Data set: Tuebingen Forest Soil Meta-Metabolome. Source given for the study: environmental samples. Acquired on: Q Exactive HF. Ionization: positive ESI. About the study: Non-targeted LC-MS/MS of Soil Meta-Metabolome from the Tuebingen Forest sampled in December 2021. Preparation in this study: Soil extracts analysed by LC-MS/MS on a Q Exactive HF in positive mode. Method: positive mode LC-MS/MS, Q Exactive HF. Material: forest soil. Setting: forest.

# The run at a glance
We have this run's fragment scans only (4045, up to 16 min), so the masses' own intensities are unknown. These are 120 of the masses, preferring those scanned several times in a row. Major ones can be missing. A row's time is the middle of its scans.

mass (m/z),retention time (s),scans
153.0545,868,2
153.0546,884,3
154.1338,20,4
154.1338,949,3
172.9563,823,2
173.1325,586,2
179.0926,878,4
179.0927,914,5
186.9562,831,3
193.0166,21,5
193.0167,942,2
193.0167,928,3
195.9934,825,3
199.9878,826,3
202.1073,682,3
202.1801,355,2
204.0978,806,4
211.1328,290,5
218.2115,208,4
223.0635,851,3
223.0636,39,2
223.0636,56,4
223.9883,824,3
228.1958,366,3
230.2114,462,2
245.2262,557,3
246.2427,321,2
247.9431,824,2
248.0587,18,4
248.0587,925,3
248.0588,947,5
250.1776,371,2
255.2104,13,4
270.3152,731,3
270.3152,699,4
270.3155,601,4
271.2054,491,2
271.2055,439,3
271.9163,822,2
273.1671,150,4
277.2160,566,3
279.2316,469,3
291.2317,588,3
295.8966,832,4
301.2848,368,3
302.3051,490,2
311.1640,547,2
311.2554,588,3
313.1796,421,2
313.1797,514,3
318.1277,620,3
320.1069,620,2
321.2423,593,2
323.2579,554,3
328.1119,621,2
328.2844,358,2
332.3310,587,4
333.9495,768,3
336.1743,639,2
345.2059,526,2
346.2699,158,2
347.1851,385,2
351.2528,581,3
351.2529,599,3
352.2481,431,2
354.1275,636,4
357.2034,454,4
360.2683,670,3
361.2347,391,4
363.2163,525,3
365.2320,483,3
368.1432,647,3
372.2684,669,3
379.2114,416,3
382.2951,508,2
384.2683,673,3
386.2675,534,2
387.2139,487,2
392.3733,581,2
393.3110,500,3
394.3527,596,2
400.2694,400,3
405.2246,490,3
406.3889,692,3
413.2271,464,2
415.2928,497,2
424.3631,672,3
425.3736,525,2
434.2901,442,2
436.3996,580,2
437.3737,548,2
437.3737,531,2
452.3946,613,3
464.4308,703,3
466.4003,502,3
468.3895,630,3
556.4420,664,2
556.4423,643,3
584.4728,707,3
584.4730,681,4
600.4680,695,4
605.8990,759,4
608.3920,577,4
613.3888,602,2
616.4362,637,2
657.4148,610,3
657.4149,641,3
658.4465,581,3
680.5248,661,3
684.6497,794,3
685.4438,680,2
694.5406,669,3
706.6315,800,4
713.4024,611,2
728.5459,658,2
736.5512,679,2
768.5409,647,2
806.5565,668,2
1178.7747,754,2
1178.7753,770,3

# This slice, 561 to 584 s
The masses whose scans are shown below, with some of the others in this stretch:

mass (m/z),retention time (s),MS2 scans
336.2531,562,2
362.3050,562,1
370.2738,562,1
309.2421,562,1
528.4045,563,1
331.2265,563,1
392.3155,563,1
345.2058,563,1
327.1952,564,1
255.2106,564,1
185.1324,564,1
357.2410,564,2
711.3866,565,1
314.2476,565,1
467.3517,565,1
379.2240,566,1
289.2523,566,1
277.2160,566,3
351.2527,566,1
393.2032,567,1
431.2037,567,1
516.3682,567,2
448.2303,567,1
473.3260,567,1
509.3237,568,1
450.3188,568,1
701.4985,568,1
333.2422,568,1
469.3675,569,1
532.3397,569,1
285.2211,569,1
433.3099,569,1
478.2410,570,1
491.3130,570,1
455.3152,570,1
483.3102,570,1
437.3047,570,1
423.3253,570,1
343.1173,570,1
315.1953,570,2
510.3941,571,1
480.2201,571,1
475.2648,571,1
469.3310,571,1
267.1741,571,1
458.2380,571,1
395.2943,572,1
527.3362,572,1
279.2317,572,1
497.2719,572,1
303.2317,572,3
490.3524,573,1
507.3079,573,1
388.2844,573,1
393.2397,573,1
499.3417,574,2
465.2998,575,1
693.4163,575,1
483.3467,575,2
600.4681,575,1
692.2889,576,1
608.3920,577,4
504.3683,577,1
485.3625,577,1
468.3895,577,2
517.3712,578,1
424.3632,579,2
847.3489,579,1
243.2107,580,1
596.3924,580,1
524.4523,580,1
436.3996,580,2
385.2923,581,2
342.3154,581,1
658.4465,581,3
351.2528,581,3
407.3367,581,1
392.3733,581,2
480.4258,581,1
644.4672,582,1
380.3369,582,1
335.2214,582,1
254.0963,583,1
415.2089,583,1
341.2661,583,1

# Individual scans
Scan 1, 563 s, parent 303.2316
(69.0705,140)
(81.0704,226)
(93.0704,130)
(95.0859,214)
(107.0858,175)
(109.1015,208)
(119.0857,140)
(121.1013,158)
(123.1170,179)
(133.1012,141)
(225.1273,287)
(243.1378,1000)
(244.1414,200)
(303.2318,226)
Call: The ion is C20H31O2+.
Fragment ions:
- 303.2318: C20H31O2+ (precursor)
- 123.1170: C9H15+ (loss of C11H16O2)
- 119.0857: C9H11+ (loss of C11H20O2)
- 109.1015: C8H13+ (loss of C12H18O2)
- 107.0858: C8H11+ (loss of C12H20O2)
- 95.0859: C7H11+
- 93.0704: C7H9+
- 81.0704: C6H9+
- 69.0705: C5H9+

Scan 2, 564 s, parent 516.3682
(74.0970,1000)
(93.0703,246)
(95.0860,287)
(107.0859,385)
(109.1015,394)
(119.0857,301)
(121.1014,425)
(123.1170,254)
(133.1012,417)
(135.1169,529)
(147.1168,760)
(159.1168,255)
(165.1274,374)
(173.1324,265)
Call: The ion is C31H50NO5+.
Fragment ions:
- 173.1324: C13H17+
- 165.1274: C11H17O+
- 159.1168: C12H15+
- 147.1168: C11H15+
- 135.1169: C10H15+
- 123.1170: C9H15+
- 119.0857: C9H11+
- 109.1015: C8H13+
- 107.0859: C8H11+
- 95.0860: C7H11+
- 93.0703: C7H9+

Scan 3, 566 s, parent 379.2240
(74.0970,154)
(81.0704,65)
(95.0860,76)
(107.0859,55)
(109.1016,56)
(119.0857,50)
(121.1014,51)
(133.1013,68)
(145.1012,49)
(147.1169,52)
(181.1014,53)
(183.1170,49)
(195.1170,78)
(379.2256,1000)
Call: C23H32NaO3+; most likely C23H32O3 as [M+Na]+. No structure assigned. Class: Prenol lipids. Another ion of the same compound would help confirm this.
Fragment ions:
- 379.2256: C23H32NaO3+ (precursor)
- 195.1170: C15H15+ (loss of C8H17NaO3)
- 183.1170: C14H15+ (loss of C9H17NaO3)
- 181.1014: C14H13+ (loss of C9H19NaO3)
- 147.1169: C11H15+
- 145.1012: C11H13+
- 119.0857: C9H11+
- 109.1016: C8H13+
- 107.0859: C8H11+
- 95.0860: C7H11+
- 81.0704: C6H9+

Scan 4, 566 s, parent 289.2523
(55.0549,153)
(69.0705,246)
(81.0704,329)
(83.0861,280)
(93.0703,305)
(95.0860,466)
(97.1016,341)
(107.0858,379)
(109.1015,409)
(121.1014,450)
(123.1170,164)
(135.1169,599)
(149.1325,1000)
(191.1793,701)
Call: The ion is C20H33O+.
Fragment ions:
- 191.1793: C14H23+ (loss of C6H10O)
- 149.1325: C11H17+ (loss of C9H16O)
- 135.1169: C10H15+ (loss of C10H18O)
- 123.1170: C9H15+ (loss of C11H18O)
- 109.1015: C8H13+ (loss of C12H20O)
- 107.0858: C8H11+ (loss of C12H22O)
- 97.1016: C7H13+ (loss of C13H20O)
- 95.0860: C7H11+ (loss of C13H22O)
- 93.0703: C7H9+ (loss of C13H24O)
- 83.0861: C6H11+
- 81.0704: C6H9+
- 69.0705: C5H9+
- 55.0549: C4H7+

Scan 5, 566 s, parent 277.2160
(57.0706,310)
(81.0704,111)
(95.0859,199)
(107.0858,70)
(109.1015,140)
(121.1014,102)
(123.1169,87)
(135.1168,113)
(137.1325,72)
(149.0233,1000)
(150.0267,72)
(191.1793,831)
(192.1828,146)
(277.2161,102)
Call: The ion is C18H29O2+.
Ranked candidates for C18H28O2 [M+H]+:
- C=C1CCC2C(C)(C)CCCC2(C)C1CC(=O)C=CO (in silico), p=9%
- CC1=CC(=O)C2C(C)(CCC3C(C)(C)CCCC32C)O1, p=7%
- other, p=84%
Fragment ions:
- 277.2161: C18H29O2+ (precursor)
- 191.1793: C14H23+ (loss of C4H6O2)
- 137.1325: C10H17+ (loss of C8H12O2)
- 135.1168: C10H15+ (loss of C8H14O2)
- 123.1169: C9H15+ (loss of C9H14O2)
- 109.1015: C8H13+ (loss of C10H16O2)
- 107.0858: C8H11+ (loss of C10H18O2)
- 95.0859: C7H11+ (loss of C11H18O2)
- 81.0704: C6H9+ (loss of C12H20O2)
- 57.0706: C4H9+

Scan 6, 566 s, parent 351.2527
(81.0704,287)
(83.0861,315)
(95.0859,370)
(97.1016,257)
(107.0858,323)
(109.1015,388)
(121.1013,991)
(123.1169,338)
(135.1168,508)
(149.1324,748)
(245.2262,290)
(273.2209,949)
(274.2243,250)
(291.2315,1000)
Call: C21H35O4+; most likely C21H34O4 as [M+H]+. No structure assigned.
Fragment ions:
- 291.2315: C19H31O2+ (loss of C2H4O2)
- 273.2209: C19H29O+ (loss of C2H6O3)
- 245.2262: C18H29+ (loss of C3H6O4)
- 149.1324: C11H17+
- 135.1168: C10H15+
- 123.1169: C9H15+
- 109.1015: C8H13+
- 107.0858: C8H11+
- 97.1016: C7H13+
- 95.0859: C7H11+
- 83.0861: C6H11+
- 81.0704: C6H9+

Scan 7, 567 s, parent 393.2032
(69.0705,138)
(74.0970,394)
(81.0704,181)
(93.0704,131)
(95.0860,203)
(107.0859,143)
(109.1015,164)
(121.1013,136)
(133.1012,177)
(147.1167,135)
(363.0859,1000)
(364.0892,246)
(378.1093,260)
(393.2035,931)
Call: Tentative composition C23H30NaO4+. Another ion of the same compound would help confirm this.

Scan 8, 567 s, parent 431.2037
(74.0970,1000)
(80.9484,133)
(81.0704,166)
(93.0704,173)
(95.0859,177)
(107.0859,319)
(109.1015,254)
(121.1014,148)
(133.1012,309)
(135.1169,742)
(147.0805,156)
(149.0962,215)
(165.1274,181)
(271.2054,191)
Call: C22H32NaO7+; most likely C22H32O7 as [M+Na]+. No structure assigned. This scan alone may not settle the call.
Fragment ions:
- 271.2054: C19H27O+ (loss of C3H5NaO6)
- 165.1274: C11H17O+
- 149.0962: C10H13O+
- 147.0805: C10H11O+
- 135.1169: C10H15+
- 109.1015: C8H13+
- 107.0859: C8H11+
- 95.0859: C7H11+
- 93.0704: C7H9+
- 81.0704: C6H9+

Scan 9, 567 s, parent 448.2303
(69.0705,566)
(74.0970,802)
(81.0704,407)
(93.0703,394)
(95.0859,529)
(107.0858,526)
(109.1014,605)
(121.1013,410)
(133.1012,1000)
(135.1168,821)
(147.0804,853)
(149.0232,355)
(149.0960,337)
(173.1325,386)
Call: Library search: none. Tentative formulas, best first: C22H35NNaO7+ 0.10. Low-mass fragments fit 173.1325 C13H17+, 149.0960 C10H13O+, 149.0232 C8H5O3+, 147.0804 C10H11O+, 135.1168 C10H15+, 109.1014 C8H13+, 107.0858 C8H11+, 95.0859 C7H11+, 93.0703 C7H9+, 81.0704 C6H9+, 74.0970 C4H12N+.

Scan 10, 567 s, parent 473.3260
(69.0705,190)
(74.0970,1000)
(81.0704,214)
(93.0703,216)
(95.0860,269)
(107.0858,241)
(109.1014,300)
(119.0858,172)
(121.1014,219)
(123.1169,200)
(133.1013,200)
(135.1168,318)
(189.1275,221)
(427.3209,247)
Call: The ion is C29H45O5+. Class: Prenol lipids.
Fragment ions:
- 427.3209: C28H43O3+ (loss of CH2O2)
- 189.1275: C13H17O+
- 135.1168: C10H15+
- 123.1169: C9H15+
- 119.0858: C9H11+
- 109.1014: C8H13+
- 107.0858: C8H11+
- 95.0860: C7H11+
- 93.0703: C7H9+
- 81.0704: C6H9+
- 69.0705: C5H9+

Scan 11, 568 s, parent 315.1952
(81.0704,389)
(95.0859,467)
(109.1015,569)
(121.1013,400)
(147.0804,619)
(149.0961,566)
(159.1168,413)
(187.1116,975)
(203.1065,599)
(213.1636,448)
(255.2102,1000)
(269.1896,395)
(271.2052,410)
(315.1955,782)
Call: The ion is C20H27O3+. Class: Prenol lipids.
Fragment ions:
- 315.1955: C20H27O3+ (precursor)
- 271.2052: C19H27O+ (loss of CO2)
- 269.1896: C19H25O+ (loss of CH2O2)
- 213.1636: C16H21+ (loss of C4H6O3)
- 203.1065: C13H15O2+ (loss of C7H12O)
- 187.1116: C13H15O+ (loss of C7H12O2)
- 159.1168: C12H15+ (loss of C8H12O3)
- 149.0961: C10H13O+ (loss of C10H14O2)
- 147.0804: C10H11O+ (loss of C10H16O2)
- 109.1015: C8H13+
- 95.0859: C7H11+
- 81.0704: C6H9+

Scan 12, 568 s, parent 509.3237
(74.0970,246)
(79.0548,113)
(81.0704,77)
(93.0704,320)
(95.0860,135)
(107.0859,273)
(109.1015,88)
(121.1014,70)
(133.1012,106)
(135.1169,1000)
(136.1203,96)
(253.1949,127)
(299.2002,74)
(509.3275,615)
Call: Tentative composition C30H46NaO5+. Another ion of the same compound would help confirm this.
Fragment ions:
- 509.3275: C30H46NaO5+ (precursor)
- 299.2002: C20H27O2+
- 253.1949: C19H25+
- 135.1169: C10H15+
- 109.1015: C8H13+
- 107.0859: C8H11+
- 95.0860: C7H11+
- 93.0704: C7H9+
- 81.0704: C6H9+
- 79.0548: C6H7+

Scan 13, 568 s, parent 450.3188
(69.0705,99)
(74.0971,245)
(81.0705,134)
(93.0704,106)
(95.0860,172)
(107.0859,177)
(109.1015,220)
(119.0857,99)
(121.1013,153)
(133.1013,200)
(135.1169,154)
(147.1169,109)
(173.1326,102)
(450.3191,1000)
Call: Tentative composition C24H45NNaO5+. Another ion of the same compound would help confirm this.
Fragment ions:
- 450.3191: C24H45NNaO5+ (precursor)
- 173.1326: C13H17+
- 147.1169: C11H15+
- 135.1169: C10H15+
- 119.0857: C9H11+
- 109.1015: C8H13+
- 107.0859: C8H11+
- 95.0860: C7H11+
- 93.0704: C7H9+
- 81.0705: C6H9+
- 74.0971: C4H12N+
- 69.0705: C5H9+

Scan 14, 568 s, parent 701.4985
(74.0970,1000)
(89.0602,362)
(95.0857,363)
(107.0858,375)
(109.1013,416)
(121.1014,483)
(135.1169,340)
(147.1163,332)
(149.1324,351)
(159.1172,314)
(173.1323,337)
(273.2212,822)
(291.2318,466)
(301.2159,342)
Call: Appears at about the same time as scan 6, and the two masses fit one molecule, C21H34O4, as [M+H]+ there and [2M+H]+ here. That would make the ion C42H69O8+.
Ranked candidates for C21H34O4 [2M+H]+:
- C=C1CCC2C(C)(C(=O)OC)CCCC2(C)C1CCC(C)CC(=O)O, p=12%
- other, p=88%
Fragment ions:
- 301.2159: C20H29O2+
- 291.2318: C19H31O2+
- 273.2212: C19H29O+
- 173.1323: C13H17+
- 159.1172: C12H15+
- 149.1324: C11H17+
- 147.1163: C11H15+
- 135.1169: C10H15+
- 109.1013: C8H13+
- 107.0858: C8H11+
- 95.0857: C7H11+

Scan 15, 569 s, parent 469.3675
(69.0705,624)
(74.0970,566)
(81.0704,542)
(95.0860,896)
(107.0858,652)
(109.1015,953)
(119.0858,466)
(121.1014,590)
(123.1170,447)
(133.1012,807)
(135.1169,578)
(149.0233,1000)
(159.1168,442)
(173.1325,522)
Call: The ion is C31H49O3+.
Fragment ions:
- 173.1325: C13H17+
- 159.1168: C12H15+
- 149.0233: C8H5O3+
- 135.1169: C10H15+
- 123.1170: C9H15+
- 119.0858: C9H11+
- 109.1015: C8H13+
- 107.0858: C8H11+
- 95.0860: C7H11+
- 81.0704: C6H9+
- 69.0705: C5H9+

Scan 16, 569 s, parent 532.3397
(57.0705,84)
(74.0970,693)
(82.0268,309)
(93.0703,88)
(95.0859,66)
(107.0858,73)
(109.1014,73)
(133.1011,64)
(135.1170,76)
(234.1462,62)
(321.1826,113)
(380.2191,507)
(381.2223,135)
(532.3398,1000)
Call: Tentative composition C32H47NNaO4+. Another ion of the same compound would help confirm this.
Fragment ions:
- 532.3398: C32H47NNaO4+ (precursor)
- 380.2191: C22H31NNaO3+ (loss of C10H16O)
- 321.1826: C20H26NaO2+
- 234.1462: C12H21NNaO2+
- 135.1170: C10H15+
- 109.1014: C8H13+
- 107.0858: C8H11+
- 95.0859: C7H11+
- 93.0703: C7H9+
- 82.0268: C2H5NNaO+
- 74.0970: C4H12N+
- 57.0705: C4H9+

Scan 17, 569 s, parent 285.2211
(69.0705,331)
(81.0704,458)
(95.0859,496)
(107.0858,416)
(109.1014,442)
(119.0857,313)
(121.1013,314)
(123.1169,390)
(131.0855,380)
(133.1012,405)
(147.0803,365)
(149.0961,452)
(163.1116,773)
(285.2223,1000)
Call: The ion is C20H29O+.
Fragment ions:
- 285.2223: C20H29O+ (precursor)
- 163.1116: C11H15O+ (loss of C9H14)
- 149.0961: C10H13O+ (loss of C10H16)
- 147.0803: C10H11O+ (loss of C10H18)
- 131.0855: C10H11+ (loss of C10H18O)
- 123.1169: C9H15+ (loss of C11H14O)
- 119.0857: C9H11+ (loss of C11H18O)
- 109.1014: C8H13+ (loss of C12H16O)
- 107.0858: C8H11+ (loss of C12H18O)
- 95.0859: C7H11+ (loss of C13H18O)
- 81.0704: C6H9+
- 69.0705: C5H9+

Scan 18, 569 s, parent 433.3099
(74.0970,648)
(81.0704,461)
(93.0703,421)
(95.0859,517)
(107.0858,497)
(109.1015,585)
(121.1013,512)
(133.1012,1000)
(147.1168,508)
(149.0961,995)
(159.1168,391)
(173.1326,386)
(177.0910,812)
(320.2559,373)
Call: Tentative composition C30H41O2+.
Fragment ions:
- 177.0910: C11H13O2+
- 173.1326: C13H17+
- 159.1168: C12H15+
- 149.0961: C10H13O+
- 147.1168: C11H15+
- 109.1015: C8H13+
- 107.0858: C8H11+
- 95.0859: C7H11+
- 93.0703: C7H9+
- 81.0704: C6H9+

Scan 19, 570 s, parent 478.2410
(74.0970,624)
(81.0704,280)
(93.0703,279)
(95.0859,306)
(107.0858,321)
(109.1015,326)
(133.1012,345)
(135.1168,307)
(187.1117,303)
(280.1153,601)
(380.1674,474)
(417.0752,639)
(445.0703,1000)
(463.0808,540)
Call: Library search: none. No formula scored well. Low-mass fragments fit 135.1168 C10H15+, 109.1015 C8H13+, 107.0858 C8H11+, 95.0859 C7H11+, 93.0703 C7H9+, 81.0704 C6H9+, 74.0970 C4H12N+.

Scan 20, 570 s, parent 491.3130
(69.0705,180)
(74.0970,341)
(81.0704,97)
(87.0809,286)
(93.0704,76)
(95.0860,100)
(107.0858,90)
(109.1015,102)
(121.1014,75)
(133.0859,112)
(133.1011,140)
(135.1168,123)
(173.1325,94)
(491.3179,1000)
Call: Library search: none. No formula scored well. Low-mass fragments fit 173.1325 C13H17+, 135.1168 C10H15+, 109.1015 C8H13+, 107.0858 C8H11+, 95.0860 C7H11+, 93.0704 C7H9+, 87.0809 C5H11O+, 81.0704 C6H9+, 74.0970 C4H12N+.

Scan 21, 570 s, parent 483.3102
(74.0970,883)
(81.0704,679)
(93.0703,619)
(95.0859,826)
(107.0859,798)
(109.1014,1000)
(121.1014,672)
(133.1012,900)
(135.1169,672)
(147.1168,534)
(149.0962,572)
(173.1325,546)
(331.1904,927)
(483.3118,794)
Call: Tentative composition C30H43O5+. Another ion of the same compound would help confirm this.
Fragment ions:
- 483.3118: C30H43O5+ (precursor)
- 331.1904: C20H27O4+ (loss of C10H16O)
- 173.1325: C13H17+
- 149.0962: C10H13O+
- 147.1168: C11H15+
- 135.1169: C10H15+
- 109.1014: C8H13+
- 107.0859: C8H11+
- 95.0859: C7H11+
- 93.0703: C7H9+
- 81.0704: C6H9+

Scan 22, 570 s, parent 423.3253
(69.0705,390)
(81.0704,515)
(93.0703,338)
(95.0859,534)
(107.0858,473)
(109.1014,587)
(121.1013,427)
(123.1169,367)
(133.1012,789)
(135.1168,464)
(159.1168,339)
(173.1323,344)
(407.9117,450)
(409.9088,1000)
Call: Tentative composition C29H43O2+. This spectrum alone may not be enough to confirm it.
Fragment ions:
- 173.1323: C13H17+
- 159.1168: C12H15+
- 135.1168: C10H15+
- 123.1169: C9H15+
- 109.1014: C8H13+
- 107.0858: C8H11+
- 95.0859: C7H11+
- 93.0703: C7H9+
- 81.0704: C6H9+
- 69.0705: C5H9+

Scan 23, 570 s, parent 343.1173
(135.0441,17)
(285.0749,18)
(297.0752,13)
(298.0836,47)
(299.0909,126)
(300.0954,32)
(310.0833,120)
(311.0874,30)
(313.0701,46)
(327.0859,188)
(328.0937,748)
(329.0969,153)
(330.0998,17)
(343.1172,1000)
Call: C19H19O6+; most likely C19H18O6 as [M+H]+. No structure assigned. This scan alone may not settle the call.
Fragment ions:
- 343.1172: C19H19O6+ (precursor)
- 328.0937: C18H16O6+•
- 327.0859: C18H15O6+ (loss of CH4)
- 310.0833: C18H14O5+•
- 299.0909: C17H15O5+ (loss of C2H4O)

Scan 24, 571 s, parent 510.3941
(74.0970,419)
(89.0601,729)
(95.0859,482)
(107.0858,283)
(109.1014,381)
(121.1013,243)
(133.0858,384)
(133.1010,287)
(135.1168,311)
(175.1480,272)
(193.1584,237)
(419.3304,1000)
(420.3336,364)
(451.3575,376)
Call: Tentative composition C33H52NO3+. Another ion of the same compound would help confirm this.
Fragment ions:
- 451.3575: C31H47O2+ (loss of C2H5NO)
- 419.3304: C30H43O+ (loss of C3H9NO2)
- 193.1584: C13H21O+
- 175.1480: C13H19+
- 135.1168: C10H15+
- 109.1014: C8H13+
- 107.0858: C8H11+
- 95.0859: C7H11+
- 74.0970: C4H12N+

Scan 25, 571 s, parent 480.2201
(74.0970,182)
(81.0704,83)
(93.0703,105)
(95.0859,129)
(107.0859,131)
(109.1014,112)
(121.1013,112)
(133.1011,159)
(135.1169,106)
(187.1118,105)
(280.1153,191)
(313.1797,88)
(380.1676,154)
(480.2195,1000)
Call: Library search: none. No formula scored well. Low-mass fragments fit 135.1169 C10H15+, 109.1014 C8H13+, 107.0859 C8H11+, 95.0859 C7H11+, 93.0703 C7H9+, 81.0704 C6H9+.

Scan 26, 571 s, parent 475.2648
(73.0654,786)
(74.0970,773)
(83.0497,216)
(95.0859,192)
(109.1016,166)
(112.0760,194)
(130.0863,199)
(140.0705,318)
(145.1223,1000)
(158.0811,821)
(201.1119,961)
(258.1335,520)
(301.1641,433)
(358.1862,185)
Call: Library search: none. Tentative formulas, best first: C22H39N2O9+ 0.44. Low-mass fragments fit 158.0811 C7H12NO3+, 145.1223 C8H17O2+, 140.0705 C7H10NO2+, 130.0863 C6H12NO2+, 112.0760 C6H10NO+, 109.1016 C8H13+, 95.0859 C7H11+, 74.0970 C4H12N+.

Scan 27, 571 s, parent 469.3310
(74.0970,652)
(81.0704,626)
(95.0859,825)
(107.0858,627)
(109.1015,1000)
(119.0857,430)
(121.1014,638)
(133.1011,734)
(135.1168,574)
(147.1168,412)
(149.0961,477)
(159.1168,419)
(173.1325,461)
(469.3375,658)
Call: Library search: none. No formula scored well. Low-mass fragments fit 173.1325 C13H17+, 159.1168 C12H15+, 149.0961 C10H13O+, 147.1168 C11H15+, 135.1168 C10H15+, 119.0857 C9H11+, 109.1015 C8H13+, 107.0858 C8H11+, 95.0859 C7H11+, 81.0704 C6H9+, 74.0970 C4H12N+.

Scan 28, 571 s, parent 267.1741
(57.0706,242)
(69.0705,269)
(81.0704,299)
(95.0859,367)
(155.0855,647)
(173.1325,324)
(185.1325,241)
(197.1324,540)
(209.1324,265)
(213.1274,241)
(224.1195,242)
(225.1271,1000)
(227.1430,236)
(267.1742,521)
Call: The ion is C19H23O+.
Fragment ions:
- 267.1742: C19H23O+ (precursor)
- 227.1430: C16H19O+ (loss of C3H4)
- 225.1271: C16H17O+ (loss of C3H6)
- 224.1195: C16H16O+•
- 213.1274: C15H17O+ (loss of C4H6)
- 209.1324: C16H17+ (loss of C3H6O)
- 197.1324: C15H17+ (loss of C4H6O)
- 185.1325: C14H17+ (loss of C5H6O)
- 173.1325: C13H17+ (loss of C6H6O)
- 155.0855: C12H11+ (loss of C7H12O)
- 95.0859: C7H11+ (loss of C12H12O)
- 81.0704: C6H9+ (loss of C13H14O)
- 69.0705: C5H9+ (loss of C14H14O)
- 57.0706: C4H9+

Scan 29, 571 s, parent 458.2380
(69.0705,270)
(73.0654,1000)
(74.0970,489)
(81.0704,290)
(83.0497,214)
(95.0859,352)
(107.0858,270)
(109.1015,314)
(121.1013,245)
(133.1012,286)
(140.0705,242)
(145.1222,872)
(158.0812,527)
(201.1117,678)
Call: Tentative composition C22H36NO9+.
Fragment ions:
- 201.1117: C10H17O4+
- 158.0812: C7H12NO3+
- 145.1222: C8H17O2+
- 140.0705: C7H10NO2+
- 109.1015: C8H13+
- 107.0858: C8H11+
- 95.0859: C7H11+
- 83.0497: C5H7O+
- 81.0704: C6H9+
- 74.0970: C4H12N+
- 73.0654: C4H9O+
- 69.0705: C5H9+

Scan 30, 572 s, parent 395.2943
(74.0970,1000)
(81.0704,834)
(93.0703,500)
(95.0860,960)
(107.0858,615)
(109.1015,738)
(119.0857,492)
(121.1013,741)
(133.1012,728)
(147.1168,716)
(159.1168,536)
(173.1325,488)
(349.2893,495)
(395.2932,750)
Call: The ion is C27H39O2+.
Fragment ions:
- 395.2932: C27H39O2+ (precursor)
- 349.2893: C26H37+ (loss of CH2O2)
- 173.1325: C13H17+
- 159.1168: C12H15+
- 147.1168: C11H15+
- 119.0857: C9H11+
- 109.1015: C8H13+
- 107.0858: C8H11+
- 95.0860: C7H11+
- 93.0703: C7H9+
- 81.0704: C6H9+

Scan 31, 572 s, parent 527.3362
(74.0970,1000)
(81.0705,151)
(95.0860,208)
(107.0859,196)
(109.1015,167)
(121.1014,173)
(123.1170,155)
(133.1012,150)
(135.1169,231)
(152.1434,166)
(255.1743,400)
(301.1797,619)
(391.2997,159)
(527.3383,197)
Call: C32H47O6+; most likely C32H46O6 as [M+H]+. No structure assigned.
Fragment ions:
- 527.3383: C32H47O6+ (precursor)
- 391.2997: C28H39O+ (loss of C4H8O5)
- 301.1797: C19H25O3+
- 255.1743: C18H23O+
- 135.1169: C10H15+
- 123.1170: C9H15+
- 109.1015: C8H13+
- 107.0859: C8H11+
- 95.0860: C7H11+
- 81.0705: C6H9+

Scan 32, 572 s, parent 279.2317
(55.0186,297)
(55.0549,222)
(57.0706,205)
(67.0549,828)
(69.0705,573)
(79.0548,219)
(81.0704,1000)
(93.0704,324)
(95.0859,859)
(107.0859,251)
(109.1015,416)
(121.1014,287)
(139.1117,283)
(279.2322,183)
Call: The ion is C18H31O2+. Class: Fatty Acyls.
Fragment ions:
- 279.2322: C18H31O2+ (precursor)
- 139.1117: C9H15O+ (loss of C9H16O)
- 109.1015: C8H13+ (loss of C10H18O2)
- 107.0859: C8H11+ (loss of C10H20O2)
- 95.0859: C7H11+ (loss of C11H20O2)
- 93.0704: C7H9+ (loss of C11H22O2)
- 81.0704: C6H9+ (loss of C12H22O2)
- 79.0548: C6H7+
- 69.0705: C5H9+
- 67.0549: C5H7+
- 57.0706: C4H9+
- 55.0549: C4H7+
- 55.0186: C3H3O+

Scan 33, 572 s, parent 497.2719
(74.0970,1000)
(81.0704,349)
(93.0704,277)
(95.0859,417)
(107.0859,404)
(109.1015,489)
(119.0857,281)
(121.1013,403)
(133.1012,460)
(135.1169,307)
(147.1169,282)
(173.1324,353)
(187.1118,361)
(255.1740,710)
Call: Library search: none. No formula scored well. Low-mass fragments fit 173.1324 C13H17+, 147.1169 C11H15+, 135.1169 C10H15+, 119.0857 C9H11+, 109.1015 C8H13+, 107.0859 C8H11+, 95.0859 C7H11+, 93.0704 C7H9+, 81.0704 C6H9+, 74.0970 C4H12N+.

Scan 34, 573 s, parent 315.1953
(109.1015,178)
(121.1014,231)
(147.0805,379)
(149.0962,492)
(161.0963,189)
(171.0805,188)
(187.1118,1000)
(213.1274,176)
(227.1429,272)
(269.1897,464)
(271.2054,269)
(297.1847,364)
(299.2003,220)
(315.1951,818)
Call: The ion is C20H27O3+. Class: Prenol lipids.
Fragment ions:
- 315.1951: C20H27O3+ (precursor)
- 297.1847: C20H25O2+ (loss of H2O)
- 271.2054: C19H27O+ (loss of CO2)
- 269.1897: C19H25O+ (loss of CH2O2)
- 227.1429: C16H19O+ (loss of C4H8O2)
- 213.1274: C15H17O+ (loss of C5H10O2)
- 187.1118: C13H15O+ (loss of C7H12O2)
- 171.0805: C12H11O+ (loss of C8H16O2)
- 161.0963: C11H13O+ (loss of C9H14O2)
- 149.0962: C10H13O+ (loss of C10H14O2)
- 147.0805: C10H11O+ (loss of C10H16O2)
- 109.1015: C8H13+

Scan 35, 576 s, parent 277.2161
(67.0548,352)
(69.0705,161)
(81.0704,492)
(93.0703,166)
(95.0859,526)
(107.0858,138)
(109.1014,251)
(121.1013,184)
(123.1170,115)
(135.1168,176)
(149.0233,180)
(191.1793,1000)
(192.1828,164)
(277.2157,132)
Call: The ion is C18H29O2+. Class: Fatty Acyls.
Fragment ions:
- 277.2157: C18H29O2+ (precursor)
- 191.1793: C14H23+ (loss of C4H6O2)
- 135.1168: C10H15+ (loss of C8H14O2)
- 123.1170: C9H15+ (loss of C9H14O2)
- 109.1014: C8H13+ (loss of C10H16O2)
- 107.0858: C8H11+ (loss of C10H18O2)
- 95.0859: C7H11+ (loss of C11H18O2)
- 93.0703: C7H9+ (loss of C11H20O2)
- 81.0704: C6H9+ (loss of C12H20O2)
- 69.0705: C5H9+
- 67.0548: C5H7+

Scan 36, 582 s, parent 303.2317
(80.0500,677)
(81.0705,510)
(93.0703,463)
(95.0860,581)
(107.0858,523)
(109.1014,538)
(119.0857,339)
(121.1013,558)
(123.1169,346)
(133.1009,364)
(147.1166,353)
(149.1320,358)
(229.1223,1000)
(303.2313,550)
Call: The ion is C20H31O2+.
Ranked candidates for C20H30O2 [M+H]+:
- C=CC1(C)C=C2CCC3C(C)(C(=O)O)CCCC3(C)C2CC1, p=39%
- C=CC1(C)CCC2C(=CCC3C(C)(OC=O)CCCC23C)C1, p=6%
- other, p=55%
Fragment ions:
- 303.2313: C20H31O2+ (precursor)
- 149.1320: C11H17+ (loss of C9H14O2)
- 147.1166: C11H15+ (loss of C9H16O2)
- 123.1169: C9H15+ (loss of C11H16O2)
- 119.0857: C9H11+ (loss of C11H20O2)
- 109.1014: C8H13+ (loss of C12H18O2)
- 107.0858: C8H11+ (loss of C12H20O2)
- 95.0860: C7H11+
- 93.0703: C7H9+
- 81.0705: C6H9+

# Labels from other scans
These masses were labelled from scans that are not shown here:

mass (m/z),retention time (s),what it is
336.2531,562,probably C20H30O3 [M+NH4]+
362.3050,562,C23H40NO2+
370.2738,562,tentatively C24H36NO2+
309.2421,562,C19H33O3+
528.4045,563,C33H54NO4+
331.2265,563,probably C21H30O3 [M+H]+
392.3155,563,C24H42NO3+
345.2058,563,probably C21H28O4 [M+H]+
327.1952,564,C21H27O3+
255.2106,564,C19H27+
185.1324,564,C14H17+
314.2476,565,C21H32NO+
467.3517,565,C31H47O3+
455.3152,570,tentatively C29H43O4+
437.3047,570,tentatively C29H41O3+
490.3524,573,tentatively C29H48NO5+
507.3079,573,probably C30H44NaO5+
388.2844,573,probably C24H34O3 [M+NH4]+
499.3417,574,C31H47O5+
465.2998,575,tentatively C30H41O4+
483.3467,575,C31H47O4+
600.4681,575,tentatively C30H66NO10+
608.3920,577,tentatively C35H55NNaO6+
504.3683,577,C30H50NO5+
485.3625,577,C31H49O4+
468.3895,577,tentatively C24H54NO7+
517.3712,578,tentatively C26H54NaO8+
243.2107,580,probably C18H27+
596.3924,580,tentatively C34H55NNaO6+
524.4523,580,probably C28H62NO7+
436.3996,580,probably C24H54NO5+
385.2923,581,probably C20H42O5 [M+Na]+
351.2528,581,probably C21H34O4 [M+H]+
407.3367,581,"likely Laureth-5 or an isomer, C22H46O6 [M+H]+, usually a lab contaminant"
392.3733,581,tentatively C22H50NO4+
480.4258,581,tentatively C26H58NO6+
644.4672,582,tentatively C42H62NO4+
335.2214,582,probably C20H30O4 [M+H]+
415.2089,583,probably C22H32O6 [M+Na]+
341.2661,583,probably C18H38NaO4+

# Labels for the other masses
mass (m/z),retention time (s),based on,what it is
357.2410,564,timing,probably [M+H]+ of the molecule that gives 379.2240 (C23H32O3)
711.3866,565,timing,probably [2M+Na]+ of the molecule that gives 345.2058 (C21H28O4)
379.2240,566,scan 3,probably C23H32O3 [M+Na]+
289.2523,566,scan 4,C20H33O+
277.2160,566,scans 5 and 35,C18H29O2+
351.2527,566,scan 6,probably C21H34O4 [M+H]+
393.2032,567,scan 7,tentatively C23H30NaO4+
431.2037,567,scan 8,probably C22H32O7 [M+Na]+
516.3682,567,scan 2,C31H50NO5+
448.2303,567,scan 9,unlabelled
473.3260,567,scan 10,C29H45O5+
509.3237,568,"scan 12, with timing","tentatively C30H46NaO5+, though it may just be [M+H-H2O]+ of the molecule that gives 527.3362 (C32H46O6)"
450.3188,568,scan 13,tentatively C24H45NNaO5+
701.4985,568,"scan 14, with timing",probably [2M+H]+ of the molecule that gives 351.2527 (C21H34O4)
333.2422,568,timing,probably [M+H-H2O]+ of the molecule that gives 351.2527 (C21H34O4)
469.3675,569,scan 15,C31H49O3+
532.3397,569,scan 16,tentatively C32H47NNaO4+
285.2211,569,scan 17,C20H29O+
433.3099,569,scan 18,tentatively C30H41O2+
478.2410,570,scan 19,unlabelled
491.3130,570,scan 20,unlabelled
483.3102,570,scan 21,tentatively C30H43O5+
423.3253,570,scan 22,tentatively C29H43O2+
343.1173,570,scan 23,probably C19H18O6 [M+H]+
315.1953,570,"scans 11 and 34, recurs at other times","C20H27O3+ (perhaps background, or a peak's tail)"
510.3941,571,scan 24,tentatively C33H52NO3+
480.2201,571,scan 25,unlabelled
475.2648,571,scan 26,unlabelled
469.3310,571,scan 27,unlabelled
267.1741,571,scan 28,C19H23O+
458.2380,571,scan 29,tentatively C22H36NO9+
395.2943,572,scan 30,C27H39O2+
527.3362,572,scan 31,probably C32H46O6 [M+H]+
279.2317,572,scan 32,C18H31O2+
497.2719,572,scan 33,unlabelled
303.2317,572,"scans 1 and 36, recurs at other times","C20H31O2+ (perhaps background, or a peak's tail)"
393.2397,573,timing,probably [M+Na]+ of the molecule that gives 388.2844 (C24H34O3)
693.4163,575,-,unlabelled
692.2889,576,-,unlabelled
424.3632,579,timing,"probably [M+NH4]+ of the molecule that gives 407.3367 (likely Laureth-5 or an isomer), usually a lab contaminant"
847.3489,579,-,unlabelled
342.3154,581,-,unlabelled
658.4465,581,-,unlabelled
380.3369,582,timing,probably [M+NH4]+ of the molecule that gives 385.2923 (C20H42O5)
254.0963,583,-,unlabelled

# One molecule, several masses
- At 563 s, 2 masses probably come from one molecule, C21H28O4: 345.2058 [M+H]+ and 711.3866 [2M+Na]+.
- At 566 s, 2 masses probably come from one molecule, C23H32O3: 379.2240 [M+Na]+ and 357.2410 [M+H]+.
- At 566 s, 3 masses probably come from one molecule, C21H34O4: 351.2527 [M+H]+, 333.2422 [M+H-H2O]+ and 701.4985 [2M+H]+.
- At 573 s, 2 masses probably come from one molecule, C24H34O3: 388.2844 [M+NH4]+ and 393.2397 [M+Na]+.
- At 581 s, 2 masses probably come from one molecule, C20H42O5: 385.2923 [M+Na]+ and 380.3369 [M+NH4]+.
- At 581 s, 2 masses probably come from one molecule, likely Laureth-5 or an isomer (C22H46O6), usually a lab contaminant: 407.3367 [M+H]+ and 424.3632 [M+NH4]+.